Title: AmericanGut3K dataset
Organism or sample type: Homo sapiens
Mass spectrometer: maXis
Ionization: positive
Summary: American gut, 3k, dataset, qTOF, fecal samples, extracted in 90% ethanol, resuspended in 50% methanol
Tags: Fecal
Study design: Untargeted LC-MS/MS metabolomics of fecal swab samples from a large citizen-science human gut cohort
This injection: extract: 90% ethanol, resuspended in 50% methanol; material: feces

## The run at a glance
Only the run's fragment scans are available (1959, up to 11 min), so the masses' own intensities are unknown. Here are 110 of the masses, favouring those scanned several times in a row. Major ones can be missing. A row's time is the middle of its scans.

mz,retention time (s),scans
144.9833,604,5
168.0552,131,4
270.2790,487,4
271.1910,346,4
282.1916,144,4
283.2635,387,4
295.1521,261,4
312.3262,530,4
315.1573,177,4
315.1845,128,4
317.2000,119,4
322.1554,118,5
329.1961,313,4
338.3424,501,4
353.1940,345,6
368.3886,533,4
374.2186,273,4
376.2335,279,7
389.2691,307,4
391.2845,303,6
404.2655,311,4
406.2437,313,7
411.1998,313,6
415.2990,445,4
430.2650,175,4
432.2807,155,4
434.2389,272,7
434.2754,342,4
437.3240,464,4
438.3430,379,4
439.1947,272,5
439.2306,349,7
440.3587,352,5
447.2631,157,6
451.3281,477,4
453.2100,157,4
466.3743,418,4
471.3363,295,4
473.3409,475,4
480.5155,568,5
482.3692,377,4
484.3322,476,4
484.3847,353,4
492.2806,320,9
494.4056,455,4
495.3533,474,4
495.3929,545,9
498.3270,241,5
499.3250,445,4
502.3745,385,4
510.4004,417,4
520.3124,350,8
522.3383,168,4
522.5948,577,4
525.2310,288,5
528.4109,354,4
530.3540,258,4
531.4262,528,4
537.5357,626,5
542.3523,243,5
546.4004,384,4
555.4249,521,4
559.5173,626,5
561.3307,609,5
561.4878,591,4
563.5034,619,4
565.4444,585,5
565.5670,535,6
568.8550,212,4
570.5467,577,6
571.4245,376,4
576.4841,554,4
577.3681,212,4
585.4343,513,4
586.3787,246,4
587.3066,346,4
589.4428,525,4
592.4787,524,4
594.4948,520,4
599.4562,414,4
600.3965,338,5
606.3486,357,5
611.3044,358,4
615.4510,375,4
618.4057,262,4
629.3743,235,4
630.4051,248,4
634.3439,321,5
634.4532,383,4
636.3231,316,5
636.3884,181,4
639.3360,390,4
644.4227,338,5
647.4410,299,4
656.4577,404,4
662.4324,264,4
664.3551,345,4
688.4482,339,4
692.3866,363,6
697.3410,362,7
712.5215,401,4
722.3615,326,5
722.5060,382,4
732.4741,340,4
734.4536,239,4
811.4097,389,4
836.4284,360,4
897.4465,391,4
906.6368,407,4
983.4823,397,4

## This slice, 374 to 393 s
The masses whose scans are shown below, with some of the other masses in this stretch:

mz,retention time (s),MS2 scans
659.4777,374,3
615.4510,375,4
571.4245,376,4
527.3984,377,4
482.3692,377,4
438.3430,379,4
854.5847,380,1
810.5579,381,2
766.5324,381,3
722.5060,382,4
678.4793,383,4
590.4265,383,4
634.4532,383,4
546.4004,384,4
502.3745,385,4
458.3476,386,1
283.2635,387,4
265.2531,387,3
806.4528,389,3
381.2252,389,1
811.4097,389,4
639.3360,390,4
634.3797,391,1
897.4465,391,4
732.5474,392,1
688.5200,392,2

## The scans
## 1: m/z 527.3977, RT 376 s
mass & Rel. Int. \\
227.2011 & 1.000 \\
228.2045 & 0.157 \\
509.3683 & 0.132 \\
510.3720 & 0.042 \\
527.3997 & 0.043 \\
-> Best ion formula, uncertain: C26H56NO9+. What was isolated is the M+1 isotope of that ion. Confidence 0.50.

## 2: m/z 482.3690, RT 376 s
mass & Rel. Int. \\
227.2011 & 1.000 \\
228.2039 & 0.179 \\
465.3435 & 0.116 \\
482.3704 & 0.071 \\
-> Likely CCCCCCCCCCCC(=O)OCCOCCOCCOCCOCCOCCO or a close isomer (C24H48O8, [M+NH4]+). Confidence 0.77. Likely class: Fatty Acyls.
Assigned peaks: 482.3704: precursor; 465.3435: C24H49O8+; 227.2011: C14H27O2+

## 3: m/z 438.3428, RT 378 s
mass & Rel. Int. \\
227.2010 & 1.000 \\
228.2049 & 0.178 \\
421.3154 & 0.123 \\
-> Likely CCCCCCCCCCCC(=O)OCCOCCOCCOCCOCCO or a close isomer (C22H44O7, [M+NH4]+). Confidence 0.75. Likely class: Fatty Acyls.
Assigned peaks: 421.3154: C22H45O7+; 227.2010: C14H27O2+

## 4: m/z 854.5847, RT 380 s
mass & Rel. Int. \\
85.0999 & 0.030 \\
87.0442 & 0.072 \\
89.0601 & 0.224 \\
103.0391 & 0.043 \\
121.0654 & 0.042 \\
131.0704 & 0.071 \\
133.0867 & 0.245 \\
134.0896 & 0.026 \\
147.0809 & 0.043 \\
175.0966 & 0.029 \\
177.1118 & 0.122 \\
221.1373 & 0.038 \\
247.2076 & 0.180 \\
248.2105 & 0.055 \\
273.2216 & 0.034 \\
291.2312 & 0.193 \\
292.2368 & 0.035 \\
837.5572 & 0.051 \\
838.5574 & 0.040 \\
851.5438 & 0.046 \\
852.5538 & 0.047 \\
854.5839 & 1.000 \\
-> Tentatively CCCCCCCCCc1ccc(OCCOCCOCCOCCOCCOCCOCCOCCOCCOCCOCCOCCOCCOCCO)cc1 or a related isomer (C43H80O15, [M+NH4]+). Confidence 0.51.
Assigned peaks: 854.5839: precursor; 837.5572: C43H81O15+; 291.2312: C19H31O2+; 273.2216: C19H29O+; 221.1373: C10H21O5+; 175.0966: C8H15O4+; 147.0809: C10H11O+; 131.0704: C6H11O3+; 121.0654: C8H9O+; 103.0391: C4H7O3+; 89.0601: C4H9O2+; 87.0442: C4H7O2+
Candidates for C43H80O15 [M+NH4]+, with the chance of each: CCCCCCCCCc1ccc(OCCOCCOCCOCCOCCOCCOCCOCCOCCOCCOCCOCCOCCOCCO)cc1 (0.41); CCCCCCC(C)(C)c1ccc(OCCOCCOCCOCCOCCOCCOCCOCCOCCOCCOCCOCCOCCOCCO)cc1 (0.19); other (0.40)

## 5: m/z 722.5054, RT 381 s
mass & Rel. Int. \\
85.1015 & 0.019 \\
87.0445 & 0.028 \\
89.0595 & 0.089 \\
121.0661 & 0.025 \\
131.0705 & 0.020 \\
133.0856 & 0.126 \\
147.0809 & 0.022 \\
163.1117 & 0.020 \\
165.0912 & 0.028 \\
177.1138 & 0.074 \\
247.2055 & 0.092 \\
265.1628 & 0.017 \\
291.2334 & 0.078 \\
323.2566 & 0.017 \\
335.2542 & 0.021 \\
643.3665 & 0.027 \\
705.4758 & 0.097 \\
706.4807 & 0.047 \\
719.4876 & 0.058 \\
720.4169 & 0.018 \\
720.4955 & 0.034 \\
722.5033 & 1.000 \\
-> Best ion formula, uncertain: C37H72NO12+. Confidence 0.76.
Assigned peaks: 722.5033: precursor; 705.4758: C37H69O12+; 323.2566: C20H35O3+; 265.1628: C12H25O6+; 247.2055: C17H27O+; 165.0912: C10H13O2+; 163.1117: C11H15O+; 147.0809: C10H11O+; 131.0705: C6H11O3+; 89.0595: C4H9O2+; 87.0445: C4H7O2+; 85.1015: C6H13+

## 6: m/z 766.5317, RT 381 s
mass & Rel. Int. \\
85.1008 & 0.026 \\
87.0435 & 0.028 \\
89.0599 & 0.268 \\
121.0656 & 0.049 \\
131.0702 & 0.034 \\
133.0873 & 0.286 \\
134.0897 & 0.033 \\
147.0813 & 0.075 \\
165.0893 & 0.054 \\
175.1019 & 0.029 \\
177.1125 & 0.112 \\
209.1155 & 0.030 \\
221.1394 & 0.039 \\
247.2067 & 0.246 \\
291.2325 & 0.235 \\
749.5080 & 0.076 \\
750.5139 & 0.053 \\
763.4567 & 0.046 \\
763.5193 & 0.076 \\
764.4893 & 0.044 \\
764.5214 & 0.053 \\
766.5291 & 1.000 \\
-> Best ion formula, uncertain: C39H76NO13+. Confidence 0.59.
Assigned peaks: 766.5291: precursor; 291.2325: C19H31O2+; 247.2067: C17H27O+; 221.1394: C13H19NO2+•; 209.1155: C12H17O3+; 131.0702: C6H11O3+; 89.0599: C4H9O2+; 87.0435: C4H7O2+; 85.1008: C6H13+

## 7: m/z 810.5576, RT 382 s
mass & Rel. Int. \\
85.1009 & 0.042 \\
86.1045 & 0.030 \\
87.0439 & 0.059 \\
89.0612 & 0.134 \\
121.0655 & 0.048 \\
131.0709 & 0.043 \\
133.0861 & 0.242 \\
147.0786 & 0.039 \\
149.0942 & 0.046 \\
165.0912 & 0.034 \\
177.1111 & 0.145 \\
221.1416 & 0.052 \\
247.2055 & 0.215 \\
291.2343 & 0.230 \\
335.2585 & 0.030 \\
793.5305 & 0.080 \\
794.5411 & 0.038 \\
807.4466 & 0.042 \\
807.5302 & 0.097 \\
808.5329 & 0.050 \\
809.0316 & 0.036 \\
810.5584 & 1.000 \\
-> Best ion formula, uncertain: C41H80NO14+. This scan alone may not settle the call. Confidence 0.77.
Assigned peaks: 810.5584: precursor; 793.5305: C41H77O14+; 335.2585: C21H35O3+; 247.2055: C17H27O+; 221.1416: C13H19NO2+•; 165.0912: C10H13O2+; 131.0709: C6H11O3+; 121.0655: C8H9O+; 87.0439: C4H7O2+; 85.1009: C6H13+

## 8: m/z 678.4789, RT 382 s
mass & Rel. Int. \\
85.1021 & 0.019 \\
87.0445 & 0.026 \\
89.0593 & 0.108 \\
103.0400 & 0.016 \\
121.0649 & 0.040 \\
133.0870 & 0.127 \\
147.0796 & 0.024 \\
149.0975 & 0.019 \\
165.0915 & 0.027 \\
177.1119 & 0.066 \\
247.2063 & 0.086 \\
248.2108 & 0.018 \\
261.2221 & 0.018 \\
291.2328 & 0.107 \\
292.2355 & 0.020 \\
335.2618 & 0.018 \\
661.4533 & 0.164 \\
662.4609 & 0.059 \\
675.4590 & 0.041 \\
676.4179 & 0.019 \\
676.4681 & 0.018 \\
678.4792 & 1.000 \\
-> Tentatively CCCCCCCCCc1ccc(OCCOCCOCCOCCOCCOCCOCCOCCOCCOCCO)cc1 or a related isomer (C35H64O11, [M+NH4]+). Confidence 0.50.
Assigned peaks: 678.4792: precursor; 661.4533: C35H65O11+; 335.2618: C24H33N+•; 291.2328: C19H31O2+; 261.2221: C18H29O+; 247.2063: C17H27O+; 165.0915: C10H13O2+; 147.0796: C10H11O+; 121.0649: C8H9O+; 89.0593: C4H9O2+; 87.0445: C4H7O2+
Candidates for C35H64O11 [M+NH4]+, with the chance of each: CCCCCCCCCc1ccc(OCCOCCOCCOCCOCCOCCOCCOCCOCCOCCO)cc1 (0.27); CCCCCCC(C)(C)c1ccc(OCCOCCOCCOCCOCCOCCOCCOCCOCCOCCO)cc1 (0.16); CC(C)CC(C)CC(C)c1ccc(OCCOCCOCCOCCOCCOCCOCCOCCOCCOCCO)cc1 (0.04); other (0.53)

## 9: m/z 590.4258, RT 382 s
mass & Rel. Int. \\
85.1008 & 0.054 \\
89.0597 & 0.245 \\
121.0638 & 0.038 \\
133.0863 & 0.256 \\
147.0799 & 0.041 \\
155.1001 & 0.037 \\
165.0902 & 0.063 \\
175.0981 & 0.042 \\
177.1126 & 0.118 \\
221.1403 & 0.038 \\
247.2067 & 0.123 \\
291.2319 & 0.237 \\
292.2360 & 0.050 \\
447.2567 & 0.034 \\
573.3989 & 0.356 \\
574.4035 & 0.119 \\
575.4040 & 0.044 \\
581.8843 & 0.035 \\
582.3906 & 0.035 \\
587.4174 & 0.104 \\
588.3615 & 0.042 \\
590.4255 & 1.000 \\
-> Likely formula C31H56O9 ([M+NH4]+, ion C31H60NO9+). Confidence 0.77.
Assigned peaks: 590.4255: precursor; 573.3989: C31H57O9+; 447.2567: C22H39O9+; 291.2319: C19H31O2+; 247.2067: C17H27O+; 175.0981: C11H13NO+•; 165.0902: C10H13O2+; 147.0799: C10H11O+; 121.0638: C8H9O+; 85.1008: C6H13+
Candidates for C31H56O9 [M+NH4]+, with the chance of each: CCCCCCC(C)(C)c1ccc(OCCOCCOCCOCCOCCOCCOCCOCCO)cc1 (0.19); CCCCCCCCCc1ccc(OCCOCCOCCOCCOCCOCCOCCOCCO)cc1 (0.18); other (0.63)

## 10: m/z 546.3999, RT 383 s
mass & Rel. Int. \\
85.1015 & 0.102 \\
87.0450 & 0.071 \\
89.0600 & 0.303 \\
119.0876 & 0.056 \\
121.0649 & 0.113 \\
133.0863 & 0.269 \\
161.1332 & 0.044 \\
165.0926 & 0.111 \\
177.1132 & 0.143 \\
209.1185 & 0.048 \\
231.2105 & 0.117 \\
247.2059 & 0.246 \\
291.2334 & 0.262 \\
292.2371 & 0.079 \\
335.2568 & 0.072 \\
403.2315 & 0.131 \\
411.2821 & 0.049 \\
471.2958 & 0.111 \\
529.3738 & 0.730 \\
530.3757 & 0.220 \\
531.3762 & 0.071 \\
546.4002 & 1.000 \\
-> Likely formula C29H52O8 ([M+NH4]+, ion C29H56NO8+). Confidence 0.88.
Assigned peaks: 546.4002: precursor; 529.3738: C29H53O8+; 403.2315: C20H35O8+; 247.2059: C17H27O+; 231.2105: C17H27+; 161.1332: C12H17+; 121.0649: C8H9O+; 85.1015: C6H13+
Candidates for C29H52O8 [M+NH4]+, with the chance of each: CCCCCCC(C)(C)c1ccc(OCCOCCOCCOCCOCCOCCOCCO)cc1 (0.21); CCCCCCCCCc1ccc(OCCOCCOCCOCCOCCOCCOCCO)cc1 (0.12); other (0.67)

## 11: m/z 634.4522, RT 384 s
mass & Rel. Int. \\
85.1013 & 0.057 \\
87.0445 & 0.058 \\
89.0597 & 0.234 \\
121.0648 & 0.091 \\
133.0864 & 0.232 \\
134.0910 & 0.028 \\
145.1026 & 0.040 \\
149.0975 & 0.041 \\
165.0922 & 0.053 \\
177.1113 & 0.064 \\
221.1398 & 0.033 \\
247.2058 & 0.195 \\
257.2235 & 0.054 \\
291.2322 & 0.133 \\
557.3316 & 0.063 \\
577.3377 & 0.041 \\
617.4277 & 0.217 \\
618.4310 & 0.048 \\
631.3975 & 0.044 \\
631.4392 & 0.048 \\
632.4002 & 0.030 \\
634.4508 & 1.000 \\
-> Tentatively Nonoxynol-9, CCCCCCCCCc1ccc(OCCOCCOCCOCCOCCOCCOCCOCCOCCO)cc1 (C33H60O10, [M+NH4]+). Confidence 0.67.
Assigned peaks: 634.4508: precursor; 617.4277: C33H61O10+; 291.2322: C19H31O2+; 247.2058: C17H27O+; 221.1398: C13H19NO2+•; 121.0648: C8H9O+; 89.0597: C4H9O2+; 87.0445: C4H7O2+; 85.1013: C6H13+
Candidates for C33H60O10 [M+NH4]+, with the chance of each: Nonoxynol-9, CCCCCCCCCc1ccc(OCCOCCOCCOCCOCCOCCOCCOCCOCCO)cc1 (0.67); CCC(C)CC(C)(CC)c1ccc(OCCOCCOCCOCCOCCOCCOCCOCCOCCO)cc1 (0.05); CCC(C)CCC(CC)c1ccc(OCCOCCOCCOCCOCCOCCOCCOCCOCCO)cc1 (0.05); CCCCCCC(C)(C)c1ccc(OCCOCCOCCOCCOCCOCCOCCOCCOCCO)cc1 (0.03); other (0.20)

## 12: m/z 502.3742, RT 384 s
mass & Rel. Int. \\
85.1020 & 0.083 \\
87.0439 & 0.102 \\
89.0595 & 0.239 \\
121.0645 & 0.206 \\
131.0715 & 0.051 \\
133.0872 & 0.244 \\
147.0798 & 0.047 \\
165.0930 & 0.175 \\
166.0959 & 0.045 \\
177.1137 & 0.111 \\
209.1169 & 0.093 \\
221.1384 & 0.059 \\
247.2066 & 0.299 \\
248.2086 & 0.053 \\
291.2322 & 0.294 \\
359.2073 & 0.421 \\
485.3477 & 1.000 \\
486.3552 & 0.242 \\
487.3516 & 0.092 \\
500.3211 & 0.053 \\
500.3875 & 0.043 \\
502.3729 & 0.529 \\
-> Likely formula C27H48O7 ([M+NH4]+, ion C27H52NO7+). Confidence 0.83.
Assigned peaks: 502.3729: precursor; 485.3477: C27H49O7+; 359.2073: C18H31O7+; 247.2066: C17H27O+; 209.1169: C12H17O3+; 147.0798: C10H11O+; 121.0645: C8H9O+; 87.0439: C4H7O2+; 85.1020: C6H13+
Candidates for C27H48O7 [M+NH4]+, with the chance of each: CCCCCCC(C)(C)c1ccc(OCCOCCOCCOCCOCCOCCO)cc1 (0.50); other (0.50)

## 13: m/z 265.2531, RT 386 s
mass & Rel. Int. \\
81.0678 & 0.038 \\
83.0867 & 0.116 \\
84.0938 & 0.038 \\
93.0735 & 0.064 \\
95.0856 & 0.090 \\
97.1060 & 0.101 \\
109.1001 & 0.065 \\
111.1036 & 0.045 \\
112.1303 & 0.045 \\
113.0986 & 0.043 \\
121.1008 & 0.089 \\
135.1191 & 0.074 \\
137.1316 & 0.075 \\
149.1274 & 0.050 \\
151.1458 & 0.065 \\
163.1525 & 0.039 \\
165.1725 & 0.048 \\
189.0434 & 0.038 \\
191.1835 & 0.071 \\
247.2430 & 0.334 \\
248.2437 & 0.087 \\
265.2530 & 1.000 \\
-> The ion is C18H33O+. This scan alone may not settle the call.

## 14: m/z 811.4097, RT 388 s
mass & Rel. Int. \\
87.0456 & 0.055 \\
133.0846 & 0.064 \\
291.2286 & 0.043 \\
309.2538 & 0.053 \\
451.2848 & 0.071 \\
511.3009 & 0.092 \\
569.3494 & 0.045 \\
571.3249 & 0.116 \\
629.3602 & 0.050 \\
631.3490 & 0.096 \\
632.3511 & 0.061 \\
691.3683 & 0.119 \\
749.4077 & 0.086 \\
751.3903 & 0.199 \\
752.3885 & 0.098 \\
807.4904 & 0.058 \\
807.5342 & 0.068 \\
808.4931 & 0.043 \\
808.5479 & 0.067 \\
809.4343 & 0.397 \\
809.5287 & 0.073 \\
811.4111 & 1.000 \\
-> Best ion formula, uncertain: C41H63O16+. This scan alone may not settle the call.

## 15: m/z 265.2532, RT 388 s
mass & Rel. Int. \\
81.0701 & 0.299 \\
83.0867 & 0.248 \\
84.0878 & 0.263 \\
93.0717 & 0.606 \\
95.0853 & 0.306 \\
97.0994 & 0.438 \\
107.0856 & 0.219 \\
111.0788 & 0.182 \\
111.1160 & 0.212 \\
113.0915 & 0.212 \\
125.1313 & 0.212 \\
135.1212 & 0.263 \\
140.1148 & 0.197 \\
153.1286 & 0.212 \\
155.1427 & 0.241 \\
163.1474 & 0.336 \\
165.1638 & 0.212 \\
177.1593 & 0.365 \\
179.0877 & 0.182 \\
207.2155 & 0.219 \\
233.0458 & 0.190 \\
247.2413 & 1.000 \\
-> Neutral losses: H2O to 247.2413. Low-mass fragments fit 165.1638 C12H21+, 163.1474 C12H19+, 125.1313 C9H17+, 111.1160 C8H15+, 107.0856 C8H11+, 95.0853 C7H11+, 81.0701 C6H9+.

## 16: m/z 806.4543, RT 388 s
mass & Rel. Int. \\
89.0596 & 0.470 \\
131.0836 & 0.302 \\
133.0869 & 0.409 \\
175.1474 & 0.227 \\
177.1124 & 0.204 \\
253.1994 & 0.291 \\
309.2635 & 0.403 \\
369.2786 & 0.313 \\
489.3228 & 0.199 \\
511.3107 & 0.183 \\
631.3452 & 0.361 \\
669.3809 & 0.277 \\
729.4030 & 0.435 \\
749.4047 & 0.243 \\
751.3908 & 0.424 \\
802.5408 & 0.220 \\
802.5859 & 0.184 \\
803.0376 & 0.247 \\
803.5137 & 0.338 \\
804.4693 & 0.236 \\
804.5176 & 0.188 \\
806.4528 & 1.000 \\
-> Best ion formula, uncertain: C39H68NO16+. This scan alone may not settle the call.

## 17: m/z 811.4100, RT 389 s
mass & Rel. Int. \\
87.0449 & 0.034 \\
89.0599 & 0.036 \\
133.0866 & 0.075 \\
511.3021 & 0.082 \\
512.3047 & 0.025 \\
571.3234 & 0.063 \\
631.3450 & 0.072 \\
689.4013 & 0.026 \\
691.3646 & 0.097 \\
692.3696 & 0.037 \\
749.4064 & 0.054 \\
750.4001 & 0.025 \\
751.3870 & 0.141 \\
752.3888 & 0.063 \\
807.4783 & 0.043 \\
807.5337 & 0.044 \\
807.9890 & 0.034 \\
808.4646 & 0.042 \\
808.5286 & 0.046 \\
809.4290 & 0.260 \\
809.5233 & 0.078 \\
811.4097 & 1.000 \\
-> Best ion formula, uncertain: C39H64NaO16+. This scan alone may not settle the call. Confidence 0.81.
Assigned peaks: 811.4097: precursor; 751.3870: C37H60NaO14+; 749.4064: C38H62NaO13+; 631.3450: C33H52NaO10+; 571.3234: C31H48NaO8+; 511.3021: C29H44NaO6+; 89.0599: C4H9O2+; 87.0449: C4H7O2+

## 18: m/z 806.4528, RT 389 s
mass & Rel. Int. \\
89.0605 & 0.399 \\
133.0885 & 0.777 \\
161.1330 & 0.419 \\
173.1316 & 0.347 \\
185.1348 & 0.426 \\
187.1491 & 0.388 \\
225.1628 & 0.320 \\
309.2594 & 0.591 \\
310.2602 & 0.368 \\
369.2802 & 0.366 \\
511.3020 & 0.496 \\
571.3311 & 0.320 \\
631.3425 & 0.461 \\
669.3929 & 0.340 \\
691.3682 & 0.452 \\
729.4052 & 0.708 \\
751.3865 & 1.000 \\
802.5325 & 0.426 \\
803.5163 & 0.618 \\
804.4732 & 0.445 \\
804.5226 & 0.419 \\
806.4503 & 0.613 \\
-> Best ion formula, uncertain: C39H68NO16+. This scan alone may not settle the call. Confidence 0.78.
Assigned peaks: 806.4503: precursor; 729.4052: C37H61O14+; 691.3682: C37H55O12+; 571.3311: C26H51O13+; 369.2802: C25H37O2+; 225.1628: C17H21+; 173.1316: C13H17+; 161.1330: C12H17+; 89.0605: C4H9O2+

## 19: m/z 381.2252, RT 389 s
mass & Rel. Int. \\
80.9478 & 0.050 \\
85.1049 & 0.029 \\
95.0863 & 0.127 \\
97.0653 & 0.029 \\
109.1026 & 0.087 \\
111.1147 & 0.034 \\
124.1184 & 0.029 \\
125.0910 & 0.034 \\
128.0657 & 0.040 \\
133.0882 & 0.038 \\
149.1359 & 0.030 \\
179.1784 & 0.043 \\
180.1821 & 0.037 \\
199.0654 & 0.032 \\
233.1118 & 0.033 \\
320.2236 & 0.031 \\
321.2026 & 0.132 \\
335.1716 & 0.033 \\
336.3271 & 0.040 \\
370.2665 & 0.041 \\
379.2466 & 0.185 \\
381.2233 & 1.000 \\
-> The ion is C19H34NaO6+. This scan alone may not settle the call.

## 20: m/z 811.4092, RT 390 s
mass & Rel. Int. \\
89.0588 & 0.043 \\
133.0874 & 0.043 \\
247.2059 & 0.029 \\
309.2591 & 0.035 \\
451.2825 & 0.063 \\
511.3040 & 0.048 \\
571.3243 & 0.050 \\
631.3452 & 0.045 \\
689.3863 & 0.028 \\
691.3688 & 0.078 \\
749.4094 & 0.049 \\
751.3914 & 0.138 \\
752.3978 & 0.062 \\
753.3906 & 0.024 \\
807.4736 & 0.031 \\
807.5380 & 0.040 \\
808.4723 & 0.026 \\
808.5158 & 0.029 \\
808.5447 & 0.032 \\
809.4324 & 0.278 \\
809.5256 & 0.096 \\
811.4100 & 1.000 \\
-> Best ion formula, uncertain: C39H64NaO16+. This scan alone may not settle the call. Confidence 0.81.
Assigned peaks: 811.4100: precursor; 751.3914: C39H59O14+; 749.4094: C38H62NaO13+; 631.3452: C33H52NaO10+; 571.3243: C31H48NaO8+; 511.3040: C29H44NaO6+; 451.2825: C27H40NaO4+; 247.2059: C17H27O+; 89.0588: C4H9O2+

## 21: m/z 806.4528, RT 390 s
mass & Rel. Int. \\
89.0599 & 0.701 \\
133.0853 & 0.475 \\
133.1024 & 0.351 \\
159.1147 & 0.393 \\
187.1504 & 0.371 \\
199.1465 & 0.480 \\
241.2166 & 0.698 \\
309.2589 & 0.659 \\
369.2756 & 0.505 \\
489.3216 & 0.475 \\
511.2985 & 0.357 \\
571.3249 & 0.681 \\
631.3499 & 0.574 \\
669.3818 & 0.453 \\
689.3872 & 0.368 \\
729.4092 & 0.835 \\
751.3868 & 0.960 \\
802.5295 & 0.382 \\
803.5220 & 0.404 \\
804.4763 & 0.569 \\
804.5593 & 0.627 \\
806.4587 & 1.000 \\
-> Best ion formula, uncertain: C39H68NO16+. This scan alone may not settle the call.

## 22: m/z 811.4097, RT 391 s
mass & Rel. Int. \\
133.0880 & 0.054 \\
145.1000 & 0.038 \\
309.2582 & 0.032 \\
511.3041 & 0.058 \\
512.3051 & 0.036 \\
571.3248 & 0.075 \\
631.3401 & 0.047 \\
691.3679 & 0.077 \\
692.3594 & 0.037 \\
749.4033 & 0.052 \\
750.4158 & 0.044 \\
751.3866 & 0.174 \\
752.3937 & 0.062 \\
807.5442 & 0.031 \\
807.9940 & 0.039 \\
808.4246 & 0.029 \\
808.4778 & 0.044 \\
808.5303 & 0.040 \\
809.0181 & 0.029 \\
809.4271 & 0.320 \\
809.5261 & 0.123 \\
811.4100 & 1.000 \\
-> Best ion formula, uncertain: C41H63O16+. This scan alone may not settle the call.

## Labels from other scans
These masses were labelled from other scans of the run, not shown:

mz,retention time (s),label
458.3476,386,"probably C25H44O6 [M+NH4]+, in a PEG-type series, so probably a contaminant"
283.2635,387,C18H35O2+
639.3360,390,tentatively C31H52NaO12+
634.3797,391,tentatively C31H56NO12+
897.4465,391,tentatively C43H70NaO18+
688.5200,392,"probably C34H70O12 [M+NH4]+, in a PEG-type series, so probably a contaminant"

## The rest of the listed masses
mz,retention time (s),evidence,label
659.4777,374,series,"probably an ethoxylated polymer, one of a series 44.026 Da apart in neutral mass"
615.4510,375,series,"probably an ethoxylated polymer, one of a series 44.026 Da apart in neutral mass"
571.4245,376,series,"probably an ethoxylated polymer, one of a series 44.026 Da apart in neutral mass"
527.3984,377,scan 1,"perhaps an isotope peak of C26H56NO9+, in a PEG-type series, so probably a contaminant"
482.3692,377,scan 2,"likely CCCCCCCCCCCC(=O)OCCOCCOCCOCCOCCOCCO or an isomer, C24H48O8 [M+NH4]+, usually a lab contaminant"
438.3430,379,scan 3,"likely CCCCCCCCCCCC(=O)OCCOCCOCCOCCOCCO or an isomer, C22H44O7 [M+NH4]+, usually a lab contaminant"
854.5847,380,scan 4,"tentatively CCCCCCCCCc1ccc(OCCOCCOCCOCCOCCOCCOCCOCCOCCOCCOCCOCCOCCOCCO)cc1 or an isomer, C43H80O15 [M+NH4]+, usually a lab contaminant"
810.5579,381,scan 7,"tentatively C41H80NO14+, in a PEG-type series, so probably a contaminant"
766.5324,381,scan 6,"tentatively C39H76NO13+, in a PEG-type series, so probably a contaminant"
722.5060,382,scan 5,"tentatively C37H72NO12+, in a PEG-type series, so probably a contaminant"
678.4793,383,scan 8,"tentatively CCCCCCCCCc1ccc(OCCOCCOCCOCCOCCOCCOCCOCCOCCOCCO)cc1 or an isomer, C35H64O11 [M+NH4]+, usually a lab contaminant"
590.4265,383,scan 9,"probably C31H56O9 [M+NH4]+, in a PEG-type series, so probably a contaminant"
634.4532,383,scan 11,"tentatively Nonoxynol-9, C33H60O10 [M+NH4]+, usually a lab contaminant"
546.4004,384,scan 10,"probably C29H52O8 [M+NH4]+, in a PEG-type series, so probably a contaminant"
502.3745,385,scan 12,"probably C27H48O7 [M+NH4]+, in a PEG-type series, so probably a contaminant"
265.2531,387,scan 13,probably C18H33O+
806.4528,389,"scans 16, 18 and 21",tentatively C39H68NO16+
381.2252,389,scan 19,probably C19H34NaO6+
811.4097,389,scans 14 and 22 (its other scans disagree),tentatively C41H63O16+
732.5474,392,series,"probably an ethoxylated polymer, one of a series 44.026 Da apart in neutral mass"